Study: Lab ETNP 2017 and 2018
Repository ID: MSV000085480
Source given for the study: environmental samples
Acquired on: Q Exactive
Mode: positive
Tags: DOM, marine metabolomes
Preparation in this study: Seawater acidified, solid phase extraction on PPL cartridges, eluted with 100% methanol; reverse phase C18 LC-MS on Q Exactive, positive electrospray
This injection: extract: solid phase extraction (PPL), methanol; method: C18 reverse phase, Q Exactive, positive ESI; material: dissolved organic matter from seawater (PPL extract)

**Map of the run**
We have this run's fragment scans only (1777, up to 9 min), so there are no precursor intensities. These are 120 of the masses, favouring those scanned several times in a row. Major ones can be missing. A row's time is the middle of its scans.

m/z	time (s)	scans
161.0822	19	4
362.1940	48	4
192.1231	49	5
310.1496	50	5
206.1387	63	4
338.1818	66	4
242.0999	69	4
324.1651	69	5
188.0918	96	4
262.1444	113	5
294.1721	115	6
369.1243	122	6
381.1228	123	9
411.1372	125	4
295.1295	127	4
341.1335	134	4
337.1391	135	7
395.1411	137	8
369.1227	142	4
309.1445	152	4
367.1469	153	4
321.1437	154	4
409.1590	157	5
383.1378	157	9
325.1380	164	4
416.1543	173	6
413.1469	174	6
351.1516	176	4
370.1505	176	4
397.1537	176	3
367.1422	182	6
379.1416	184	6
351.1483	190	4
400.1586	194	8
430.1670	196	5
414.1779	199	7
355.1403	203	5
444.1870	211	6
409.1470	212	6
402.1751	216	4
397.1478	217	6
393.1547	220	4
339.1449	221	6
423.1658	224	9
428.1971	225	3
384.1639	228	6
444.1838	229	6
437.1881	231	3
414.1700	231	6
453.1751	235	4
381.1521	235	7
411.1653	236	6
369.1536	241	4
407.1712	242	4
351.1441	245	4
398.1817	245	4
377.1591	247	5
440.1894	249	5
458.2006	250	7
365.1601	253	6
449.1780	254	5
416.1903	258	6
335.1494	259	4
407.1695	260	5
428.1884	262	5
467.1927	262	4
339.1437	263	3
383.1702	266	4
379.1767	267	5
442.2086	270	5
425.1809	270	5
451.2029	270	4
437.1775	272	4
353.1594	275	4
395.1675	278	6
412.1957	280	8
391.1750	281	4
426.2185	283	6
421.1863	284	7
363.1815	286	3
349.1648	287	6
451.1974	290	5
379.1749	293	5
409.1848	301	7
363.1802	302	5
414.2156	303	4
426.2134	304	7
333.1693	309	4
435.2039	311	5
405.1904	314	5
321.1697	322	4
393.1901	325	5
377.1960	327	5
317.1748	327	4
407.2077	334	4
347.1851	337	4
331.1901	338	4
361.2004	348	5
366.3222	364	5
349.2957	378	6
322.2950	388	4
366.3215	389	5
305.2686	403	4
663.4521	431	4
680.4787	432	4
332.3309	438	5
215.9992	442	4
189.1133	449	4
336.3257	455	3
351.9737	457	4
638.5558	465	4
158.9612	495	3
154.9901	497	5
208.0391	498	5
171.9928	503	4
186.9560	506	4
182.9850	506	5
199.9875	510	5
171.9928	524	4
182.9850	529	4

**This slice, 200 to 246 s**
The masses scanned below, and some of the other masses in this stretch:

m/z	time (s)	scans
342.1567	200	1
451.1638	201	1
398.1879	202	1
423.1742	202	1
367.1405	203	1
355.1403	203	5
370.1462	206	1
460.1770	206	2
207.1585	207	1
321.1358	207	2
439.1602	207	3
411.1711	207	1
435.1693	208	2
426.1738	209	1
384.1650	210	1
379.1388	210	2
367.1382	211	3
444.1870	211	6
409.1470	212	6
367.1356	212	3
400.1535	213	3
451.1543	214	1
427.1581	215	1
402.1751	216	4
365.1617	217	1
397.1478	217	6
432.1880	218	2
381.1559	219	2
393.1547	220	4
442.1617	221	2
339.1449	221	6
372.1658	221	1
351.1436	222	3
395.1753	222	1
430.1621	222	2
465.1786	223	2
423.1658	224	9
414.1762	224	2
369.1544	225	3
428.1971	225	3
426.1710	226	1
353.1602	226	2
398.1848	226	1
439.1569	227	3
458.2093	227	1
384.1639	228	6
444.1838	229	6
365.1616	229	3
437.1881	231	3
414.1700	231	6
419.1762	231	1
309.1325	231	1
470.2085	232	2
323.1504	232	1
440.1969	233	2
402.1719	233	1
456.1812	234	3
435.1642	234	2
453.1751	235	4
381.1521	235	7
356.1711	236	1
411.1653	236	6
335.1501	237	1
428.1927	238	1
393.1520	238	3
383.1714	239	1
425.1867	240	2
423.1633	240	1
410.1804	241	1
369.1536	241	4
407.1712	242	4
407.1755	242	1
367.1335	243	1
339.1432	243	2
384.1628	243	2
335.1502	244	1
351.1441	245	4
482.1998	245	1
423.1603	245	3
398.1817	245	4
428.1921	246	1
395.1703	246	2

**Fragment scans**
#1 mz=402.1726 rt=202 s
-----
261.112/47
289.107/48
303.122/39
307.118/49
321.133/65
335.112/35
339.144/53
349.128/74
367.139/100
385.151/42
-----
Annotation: Reads as calcium adduct ion (CaC13H34N2O7S+).

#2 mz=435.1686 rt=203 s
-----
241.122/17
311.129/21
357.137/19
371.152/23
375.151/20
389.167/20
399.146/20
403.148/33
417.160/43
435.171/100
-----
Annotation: Neutral losses: CH2O2 + H2O to 371.152.

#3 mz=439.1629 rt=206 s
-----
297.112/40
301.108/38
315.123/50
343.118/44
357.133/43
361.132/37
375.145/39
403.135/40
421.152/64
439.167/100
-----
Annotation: Reads as calcium adduct ion (CaC18H32O8Na+).

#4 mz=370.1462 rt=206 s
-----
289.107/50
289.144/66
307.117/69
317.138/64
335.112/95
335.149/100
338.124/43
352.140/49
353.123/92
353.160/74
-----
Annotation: No confident match or formula.

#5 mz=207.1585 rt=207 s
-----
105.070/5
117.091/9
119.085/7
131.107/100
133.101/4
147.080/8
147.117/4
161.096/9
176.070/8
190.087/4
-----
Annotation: C10H23O4+; most likely C10H22O4 as [M+H]+. No structure assigned. Class: Organooxygen compounds.
Fragment ions: 105.070 C8H9+; 117.091 C6H13O2+ (loss of C4H10O2); 119.085 C9H11+; 131.107 C7H15O2+ (loss of C3H8O2)

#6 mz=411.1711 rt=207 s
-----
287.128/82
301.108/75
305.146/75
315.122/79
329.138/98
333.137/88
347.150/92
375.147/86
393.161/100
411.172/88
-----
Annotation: Reads as calcium adduct ion (CaC16H34NO6Cl+).

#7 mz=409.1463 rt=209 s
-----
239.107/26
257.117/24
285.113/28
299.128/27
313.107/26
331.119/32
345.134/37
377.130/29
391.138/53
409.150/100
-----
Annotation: No annotation.

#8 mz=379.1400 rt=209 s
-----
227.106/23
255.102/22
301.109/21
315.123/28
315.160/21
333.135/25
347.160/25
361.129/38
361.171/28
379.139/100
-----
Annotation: Tentative composition C20H19N4O4+.
Fragment ions: 227.106 C15H15O2+ (loss of C5H4N4O2); 255.102 C16H15O3+ (loss of C4H4N4O); 301.109 C18H13N4O+ (loss of C2H6O3); 315.123 C19H15N4O+ (loss of CH2O2 + H2O); 333.135 C19H17N4O2+ (loss of CH2O2); 361.129 C20H17N4O3+ (loss of H2O); 379.139 C20H19N4O4+ precursor

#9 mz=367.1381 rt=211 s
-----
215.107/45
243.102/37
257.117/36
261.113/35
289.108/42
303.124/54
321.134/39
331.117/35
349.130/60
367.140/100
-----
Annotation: C18H23O8+; most likely C18H22O8 as [M+H]+. No structure assigned.
Fragment ions: 215.107 C14H15O2+ (loss of C4H8O6); 243.102 C15H15O3+ (loss of C3H8O5); 257.117 C16H17O3+ (loss of C2H6O5); 261.113 C15H17O4+ (loss of C3H6O4); 289.108 C16H17O5+ (loss of C2H6O3); 303.124 C17H19O5+ (loss of CH2O2 + H2O); 321.134 C17H21O6+ (loss of CH2O2); 331.117 C18H19O6+ (loss of 2 H2O); 367.140 C18H23O8+ precursor

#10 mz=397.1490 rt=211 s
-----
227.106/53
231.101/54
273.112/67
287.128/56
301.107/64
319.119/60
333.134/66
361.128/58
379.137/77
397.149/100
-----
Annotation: C19H25O9+; most likely C19H24O9 as [M+H]+. No structure assigned.
Fragment ions: 227.106 C15H15O2+ (loss of C4H10O7); 231.101 C14H15O3+ (loss of C5H10O6); 273.112 C16H17O4+ (loss of C3H8O5); 287.128 C17H19O4+ (loss of C2H6O5); 301.107 C17H17O5+; 333.134 C18H21O6+ (loss of CH2O2 + H2O); 361.128 C19H21O7+ (loss of 2 H2O); 397.149 C19H25O9+ precursor

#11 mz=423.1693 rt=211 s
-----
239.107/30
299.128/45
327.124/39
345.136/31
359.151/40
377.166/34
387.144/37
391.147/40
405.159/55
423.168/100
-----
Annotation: Reads as calcium adduct ion (CaC17H34NO6Cl+).

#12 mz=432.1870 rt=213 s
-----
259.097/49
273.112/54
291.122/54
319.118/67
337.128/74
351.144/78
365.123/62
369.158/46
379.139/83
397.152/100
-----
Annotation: C19H30NO10+; most likely C19H26O10 as [M+NH4]+. No structure assigned.
Fragment ions: 273.112 C16H17O4+; 291.122 C16H19O5+; 319.118 C17H19O6+; 337.128 C17H21O7+; 351.144 C18H23O7+; 365.123 C18H21O8+; 379.139 C19H23O8+ (loss of 2 H2O + NH3)

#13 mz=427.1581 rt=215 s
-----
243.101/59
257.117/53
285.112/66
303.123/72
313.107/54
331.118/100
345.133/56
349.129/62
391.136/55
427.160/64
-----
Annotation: C20H27O10+; most likely C20H26O10 as [M+H]+. No structure assigned.
Fragment ions: 243.101 C15H15O3+ (loss of C5H12O7); 257.117 C16H17O3+ (loss of C4H10O7); 285.112 C17H17O4+; 303.123 C17H19O5+ (loss of C3H8O5); 313.107 C18H17O5+; 331.118 C18H19O6+; 345.133 C19H21O6+; 349.129 C18H21O7+ (loss of C2H6O3); 427.160 C20H27O10+ precursor

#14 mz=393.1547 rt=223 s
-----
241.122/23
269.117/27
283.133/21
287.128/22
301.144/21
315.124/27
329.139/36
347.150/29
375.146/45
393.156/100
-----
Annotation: C20H25O8+; most likely C20H24O8 as [M+H]+. No structure assigned.
Fragment ions: 241.122 C16H17O2+ (loss of C4H8O6); 269.117 C17H17O3+ (loss of C3H8O5); 283.133 C18H19O3+ (loss of C2H6O5); 287.128 C17H19O4+ (loss of C3H6O4); 301.144 C18H21O4+ (loss of C2H4O4); 315.124 C18H19O5+ (loss of C2H6O3); 329.139 C19H21O5+ (loss of CH2O2 + H2O); 347.150 C19H23O6+ (loss of CH2O2); 393.156 C20H25O8+ precursor

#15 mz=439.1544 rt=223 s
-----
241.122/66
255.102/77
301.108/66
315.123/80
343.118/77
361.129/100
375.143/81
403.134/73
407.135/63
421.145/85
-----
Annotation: Reads as metal adduct ion.

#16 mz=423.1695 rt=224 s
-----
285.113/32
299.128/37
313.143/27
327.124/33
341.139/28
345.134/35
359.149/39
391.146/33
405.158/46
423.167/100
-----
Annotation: Reads as calcium adduct ion (CaC17H34NO6Cl+).

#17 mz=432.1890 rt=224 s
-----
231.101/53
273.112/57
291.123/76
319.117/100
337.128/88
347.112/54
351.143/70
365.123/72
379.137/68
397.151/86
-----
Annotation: No confident match or formula.

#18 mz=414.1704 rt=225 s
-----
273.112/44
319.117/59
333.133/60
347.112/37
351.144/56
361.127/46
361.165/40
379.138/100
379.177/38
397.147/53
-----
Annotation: Reads as metal adduct ion.

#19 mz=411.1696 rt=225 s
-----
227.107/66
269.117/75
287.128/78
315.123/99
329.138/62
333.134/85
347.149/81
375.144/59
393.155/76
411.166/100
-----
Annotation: Reads as calcium adduct ion (CaC16H34NO6Cl+).

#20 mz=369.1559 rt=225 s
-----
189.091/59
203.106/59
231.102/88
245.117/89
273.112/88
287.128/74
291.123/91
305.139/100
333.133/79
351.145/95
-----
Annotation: C18H25O8+; most likely C18H24O8 as [M+H]+. No structure assigned.
Fragment ions: 189.091 C12H13O2+ (loss of C6H12O6); 203.106 C13H15O2+ (loss of C5H10O6); 231.102 C14H15O3+ (loss of C4H10O5); 245.117 C15H17O3+ (loss of C3H8O5); 273.112 C16H17O4+; 287.128 C17H19O4+; 291.123 C16H19O5+ (loss of C2H6O3); 305.139 C17H21O5+ (loss of CH2O2 + H2O); 333.133 C18H21O6+ (loss of 2 H2O)

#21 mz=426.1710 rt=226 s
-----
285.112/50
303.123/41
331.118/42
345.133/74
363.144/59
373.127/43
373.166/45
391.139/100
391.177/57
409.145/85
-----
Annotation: Neutral losses: NH3 to 409.145.

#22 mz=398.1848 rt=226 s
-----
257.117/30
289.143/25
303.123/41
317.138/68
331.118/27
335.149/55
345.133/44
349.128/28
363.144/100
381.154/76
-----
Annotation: No annotation.

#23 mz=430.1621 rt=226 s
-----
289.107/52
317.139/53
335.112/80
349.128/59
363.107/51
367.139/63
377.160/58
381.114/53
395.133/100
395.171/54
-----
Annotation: Reads as metal adduct ion.

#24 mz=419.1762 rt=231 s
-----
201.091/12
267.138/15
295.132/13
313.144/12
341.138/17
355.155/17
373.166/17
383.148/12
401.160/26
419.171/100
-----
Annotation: Reads as calcium adduct ion (CaC16H33N3O5S+).

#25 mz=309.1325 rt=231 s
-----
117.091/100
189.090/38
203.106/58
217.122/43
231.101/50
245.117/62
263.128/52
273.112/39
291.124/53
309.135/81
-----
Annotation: C16H21O6+; most likely C16H20O6 as [M+H]+. No structure assigned.
Fragment ions: 117.091 C6H13O2+ (loss of C10H8O4); 189.090 C12H13O2+ (loss of C4H8O4); 203.106 C13H15O2+ (loss of C3H6O4); 217.122 C14H17O2+ (loss of C2H4O4); 231.101 C14H15O3+ (loss of C2H6O3); 245.117 C15H17O3+ (loss of CH2O2 + H2O); 263.128 C15H19O4+ (loss of CH2O2); 273.112 C16H17O4+ (loss of 2 H2O); 291.124 C16H19O5+ (loss of H2O); 309.135 C16H21O6+ precursor

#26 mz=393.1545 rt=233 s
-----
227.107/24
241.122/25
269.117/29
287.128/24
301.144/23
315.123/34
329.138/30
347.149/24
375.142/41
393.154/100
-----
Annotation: C20H25O8+; most likely C20H24O8 as [M+H]+. No structure assigned.
Fragment ions: 227.107 C15H15O2+ (loss of C5H10O6); 241.122 C16H17O2+ (loss of C4H8O6); 269.117 C17H17O3+ (loss of C3H8O5); 287.128 C17H19O4+ (loss of C3H6O4); 301.144 C18H21O4+ (loss of C2H4O4); 315.123 C18H19O5+ (loss of C2H6O3); 329.138 C19H21O5+ (loss of CH2O2 + H2O); 347.149 C19H23O6+ (loss of CH2O2); 393.154 C20H25O8+ precursor

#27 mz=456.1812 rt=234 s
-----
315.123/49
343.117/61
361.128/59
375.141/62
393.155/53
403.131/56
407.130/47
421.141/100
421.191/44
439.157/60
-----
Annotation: Reads as metal adduct ion.

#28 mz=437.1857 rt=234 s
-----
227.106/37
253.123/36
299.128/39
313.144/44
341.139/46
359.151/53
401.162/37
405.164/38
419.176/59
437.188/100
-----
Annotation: Reads as metal adduct ion.

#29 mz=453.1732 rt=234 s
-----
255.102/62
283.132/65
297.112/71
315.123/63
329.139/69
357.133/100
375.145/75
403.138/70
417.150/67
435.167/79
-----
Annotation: Tentative composition C20H30NaO10+.
Fragment ions: 283.132 C18H19O3+; 297.112 C18H17O4+; 315.123 C18H19O5+; 329.139 C19H21O5+; 357.133 C20H21O6+; 375.145 C20H23O7+

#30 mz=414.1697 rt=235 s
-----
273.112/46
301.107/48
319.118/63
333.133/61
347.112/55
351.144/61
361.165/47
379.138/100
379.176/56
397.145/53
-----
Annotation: Reads as metal adduct ion.

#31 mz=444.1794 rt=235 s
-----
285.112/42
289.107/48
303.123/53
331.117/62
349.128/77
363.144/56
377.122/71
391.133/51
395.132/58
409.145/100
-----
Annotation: Reads as metal adduct ion.

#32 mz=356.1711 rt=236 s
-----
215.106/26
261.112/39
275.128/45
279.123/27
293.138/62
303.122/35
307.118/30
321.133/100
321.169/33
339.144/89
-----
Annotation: Composition C17H26NO7+; not identified further.
Fragment ions: 215.106 C14H15O2+; 261.112 C15H17O4+; 275.128 C16H19O4+; 279.123 C15H19O5+ (loss of C2H7NO2); 293.138 C16H21O5+ (loss of CH5NO2); 303.122 C17H19O5+ (loss of 2 H2O + NH3); 307.118 C16H19O6+; 321.133 C17H21O6+ (loss of H2O + NH3); 339.144 C17H23O7+ (loss of NH3)

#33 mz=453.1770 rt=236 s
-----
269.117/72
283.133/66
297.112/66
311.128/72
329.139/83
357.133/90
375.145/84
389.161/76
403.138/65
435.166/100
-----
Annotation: C22H29O10+; most likely C22H28O10 as [M+H]+. No structure assigned.
Fragment ions: 269.117 C17H17O3+ (loss of C5H12O7); 283.133 C18H19O3+ (loss of C4H10O7); 311.128 C19H19O4+; 329.139 C19H21O5+ (loss of C3H8O5); 357.133 C20H21O6+; 375.145 C20H23O7+ (loss of C2H6O3); 403.138 C21H23O8+; 435.166 C22H27O9+ (loss of H2O)

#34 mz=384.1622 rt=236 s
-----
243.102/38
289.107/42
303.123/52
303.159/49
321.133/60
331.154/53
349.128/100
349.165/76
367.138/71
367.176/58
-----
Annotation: Reads as calcium adduct ion (CaC13H32N2O6S+).

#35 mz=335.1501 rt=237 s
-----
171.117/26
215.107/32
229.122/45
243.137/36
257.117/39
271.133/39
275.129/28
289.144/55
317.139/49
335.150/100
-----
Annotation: C18H23O6+; most likely C18H22O6 as [M+H]+. No structure assigned.
Fragment ions: 171.117 C13H15+ (loss of C5H8O6); 215.107 C14H15O2+ (loss of C4H8O4); 229.122 C15H17O2+ (loss of C3H6O4); 243.137 C16H19O2+ (loss of C2H4O4); 257.117 C16H17O3+ (loss of C2H6O3); 271.133 C17H19O3+ (loss of CH2O2 + H2O); 289.144 C17H21O4+ (loss of CH2O2); 317.139 C18H21O5+ (loss of H2O); 335.150 C18H23O6+ precursor

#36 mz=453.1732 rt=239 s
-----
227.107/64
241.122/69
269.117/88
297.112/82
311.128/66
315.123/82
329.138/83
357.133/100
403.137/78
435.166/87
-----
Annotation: C22H29O10+; most likely C22H28O10 as [M+H]+. No structure assigned. A better scan would help confirm this.
Fragment ions: 227.107 C15H15O2+; 241.122 C16H17O2+; 269.117 C17H17O3+ (loss of C5H12O7); 311.128 C19H19O4+; 315.123 C18H19O5+ (loss of C4H10O5); 329.138 C19H21O5+ (loss of C3H8O5); 357.133 C20H21O6+; 403.137 C21H23O8+; 435.166 C22H27O9+ (loss of H2O)

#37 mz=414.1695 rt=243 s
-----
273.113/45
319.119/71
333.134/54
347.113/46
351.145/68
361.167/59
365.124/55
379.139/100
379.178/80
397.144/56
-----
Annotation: Reads as metal adduct ion.

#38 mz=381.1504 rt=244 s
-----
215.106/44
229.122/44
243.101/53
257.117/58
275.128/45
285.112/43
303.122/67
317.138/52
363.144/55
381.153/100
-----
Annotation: Reads as calcium adduct ion (CaC14H31NO6S+).

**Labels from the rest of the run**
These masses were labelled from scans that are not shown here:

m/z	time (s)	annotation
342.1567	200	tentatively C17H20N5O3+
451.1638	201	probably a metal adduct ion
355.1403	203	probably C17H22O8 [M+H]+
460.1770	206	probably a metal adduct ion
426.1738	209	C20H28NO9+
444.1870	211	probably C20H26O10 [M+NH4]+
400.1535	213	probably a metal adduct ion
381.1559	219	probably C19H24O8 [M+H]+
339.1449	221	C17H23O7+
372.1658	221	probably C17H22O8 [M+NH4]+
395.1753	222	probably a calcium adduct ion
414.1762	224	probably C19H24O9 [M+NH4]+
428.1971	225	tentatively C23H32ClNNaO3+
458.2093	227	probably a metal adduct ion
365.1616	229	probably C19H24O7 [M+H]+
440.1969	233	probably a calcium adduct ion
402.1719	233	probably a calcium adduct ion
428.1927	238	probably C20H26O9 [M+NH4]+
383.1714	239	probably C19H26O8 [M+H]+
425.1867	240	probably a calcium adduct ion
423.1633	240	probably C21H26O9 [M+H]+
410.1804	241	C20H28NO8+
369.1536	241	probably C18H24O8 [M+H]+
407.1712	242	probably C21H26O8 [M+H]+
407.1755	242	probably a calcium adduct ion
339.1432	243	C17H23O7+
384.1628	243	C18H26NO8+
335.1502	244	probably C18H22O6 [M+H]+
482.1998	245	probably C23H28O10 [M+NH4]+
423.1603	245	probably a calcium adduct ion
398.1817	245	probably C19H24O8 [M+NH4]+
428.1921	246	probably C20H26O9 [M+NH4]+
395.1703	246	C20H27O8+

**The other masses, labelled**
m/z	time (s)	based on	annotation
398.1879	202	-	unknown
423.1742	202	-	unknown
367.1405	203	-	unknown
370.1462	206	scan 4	unknown
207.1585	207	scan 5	probably C10H22O4 [M+H]+
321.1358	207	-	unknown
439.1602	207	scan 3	probably a calcium adduct ion
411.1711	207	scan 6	probably a calcium adduct ion
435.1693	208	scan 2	unknown
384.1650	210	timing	probably [M+NH4]+ of the molecule that gives 367.1382 (C18H22O8)
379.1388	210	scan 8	tentatively C20H19N4O4+
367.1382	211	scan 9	probably C18H22O8 [M+H]+
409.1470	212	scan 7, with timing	probably [M+H-H2O]+ of the molecule that gives 427.1581 (C20H26O10)
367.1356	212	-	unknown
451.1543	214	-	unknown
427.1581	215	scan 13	probably C20H26O10 [M+H]+
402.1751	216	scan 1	probably a calcium adduct ion
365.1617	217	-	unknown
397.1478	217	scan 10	probably C19H24O9 [M+H]+
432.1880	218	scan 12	probably C19H26O10 [M+NH4]+
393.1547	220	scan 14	probably C20H24O8 [M+H]+
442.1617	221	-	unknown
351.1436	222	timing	probably [M+H-H2O]+ of the molecule that gives 369.1544 (C18H24O8)
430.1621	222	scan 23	probably a metal adduct ion
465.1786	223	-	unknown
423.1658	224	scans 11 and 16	probably a calcium adduct ion
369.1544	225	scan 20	probably C18H24O8 [M+H]+
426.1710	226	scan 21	unknown
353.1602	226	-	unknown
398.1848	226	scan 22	unknown
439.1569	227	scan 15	probably a metal adduct ion
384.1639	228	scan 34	probably a calcium adduct ion
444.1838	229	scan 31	probably a metal adduct ion
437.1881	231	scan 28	probably a metal adduct ion
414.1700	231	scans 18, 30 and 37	probably a metal adduct ion
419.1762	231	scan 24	probably a calcium adduct ion
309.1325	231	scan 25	probably C16H20O6 [M+H]+
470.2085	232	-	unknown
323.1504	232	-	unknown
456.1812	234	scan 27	probably a metal adduct ion
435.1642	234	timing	probably [M+H-H2O]+ of the molecule that gives 453.1751 (C22H28O10)
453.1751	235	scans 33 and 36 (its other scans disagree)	probably C22H28O10 [M+H]+
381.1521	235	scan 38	probably a calcium adduct ion
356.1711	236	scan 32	C17H26NO7+
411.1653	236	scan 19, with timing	probably [M+H]+ of the molecule that gives 428.1927 (C20H26O9)
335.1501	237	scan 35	probably C18H22O6 [M+H]+
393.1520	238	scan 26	probably C20H24O8 [M+H]+
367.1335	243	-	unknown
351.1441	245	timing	probably [M+H-H2O]+ of the molecule that gives 369.1536 (C18H24O8)

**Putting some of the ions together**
- At 211 s, 2 masses probably come from one molecule, C18H22O8: 367.1382 [M+H]+ and 384.1650 [M+NH4]+.
- At 215 s, 2 masses probably come from one molecule, C20H26O10: 427.1581 [M+H]+ and 409.1470 [M+H-H2O]+.
- At 225 s, 2 masses probably come from one molecule, C18H24O8: 369.1544 [M+H]+ and 351.1436 [M+H-H2O]+.
- At 235 s, 2 masses probably come from one molecule, C22H28O10: 453.1751 [M+H]+ and 435.1642 [M+H-H2O]+.
- At 238 s, 2 masses probably come from one molecule, C20H26O9: 428.1927 [M+NH4]+ and 411.1653 [M+H]+.
- At 241 s, 2 masses probably come from one molecule, C18H24O8: 369.1536 [M+H]+ and 351.1441 [M+H-H2O]+.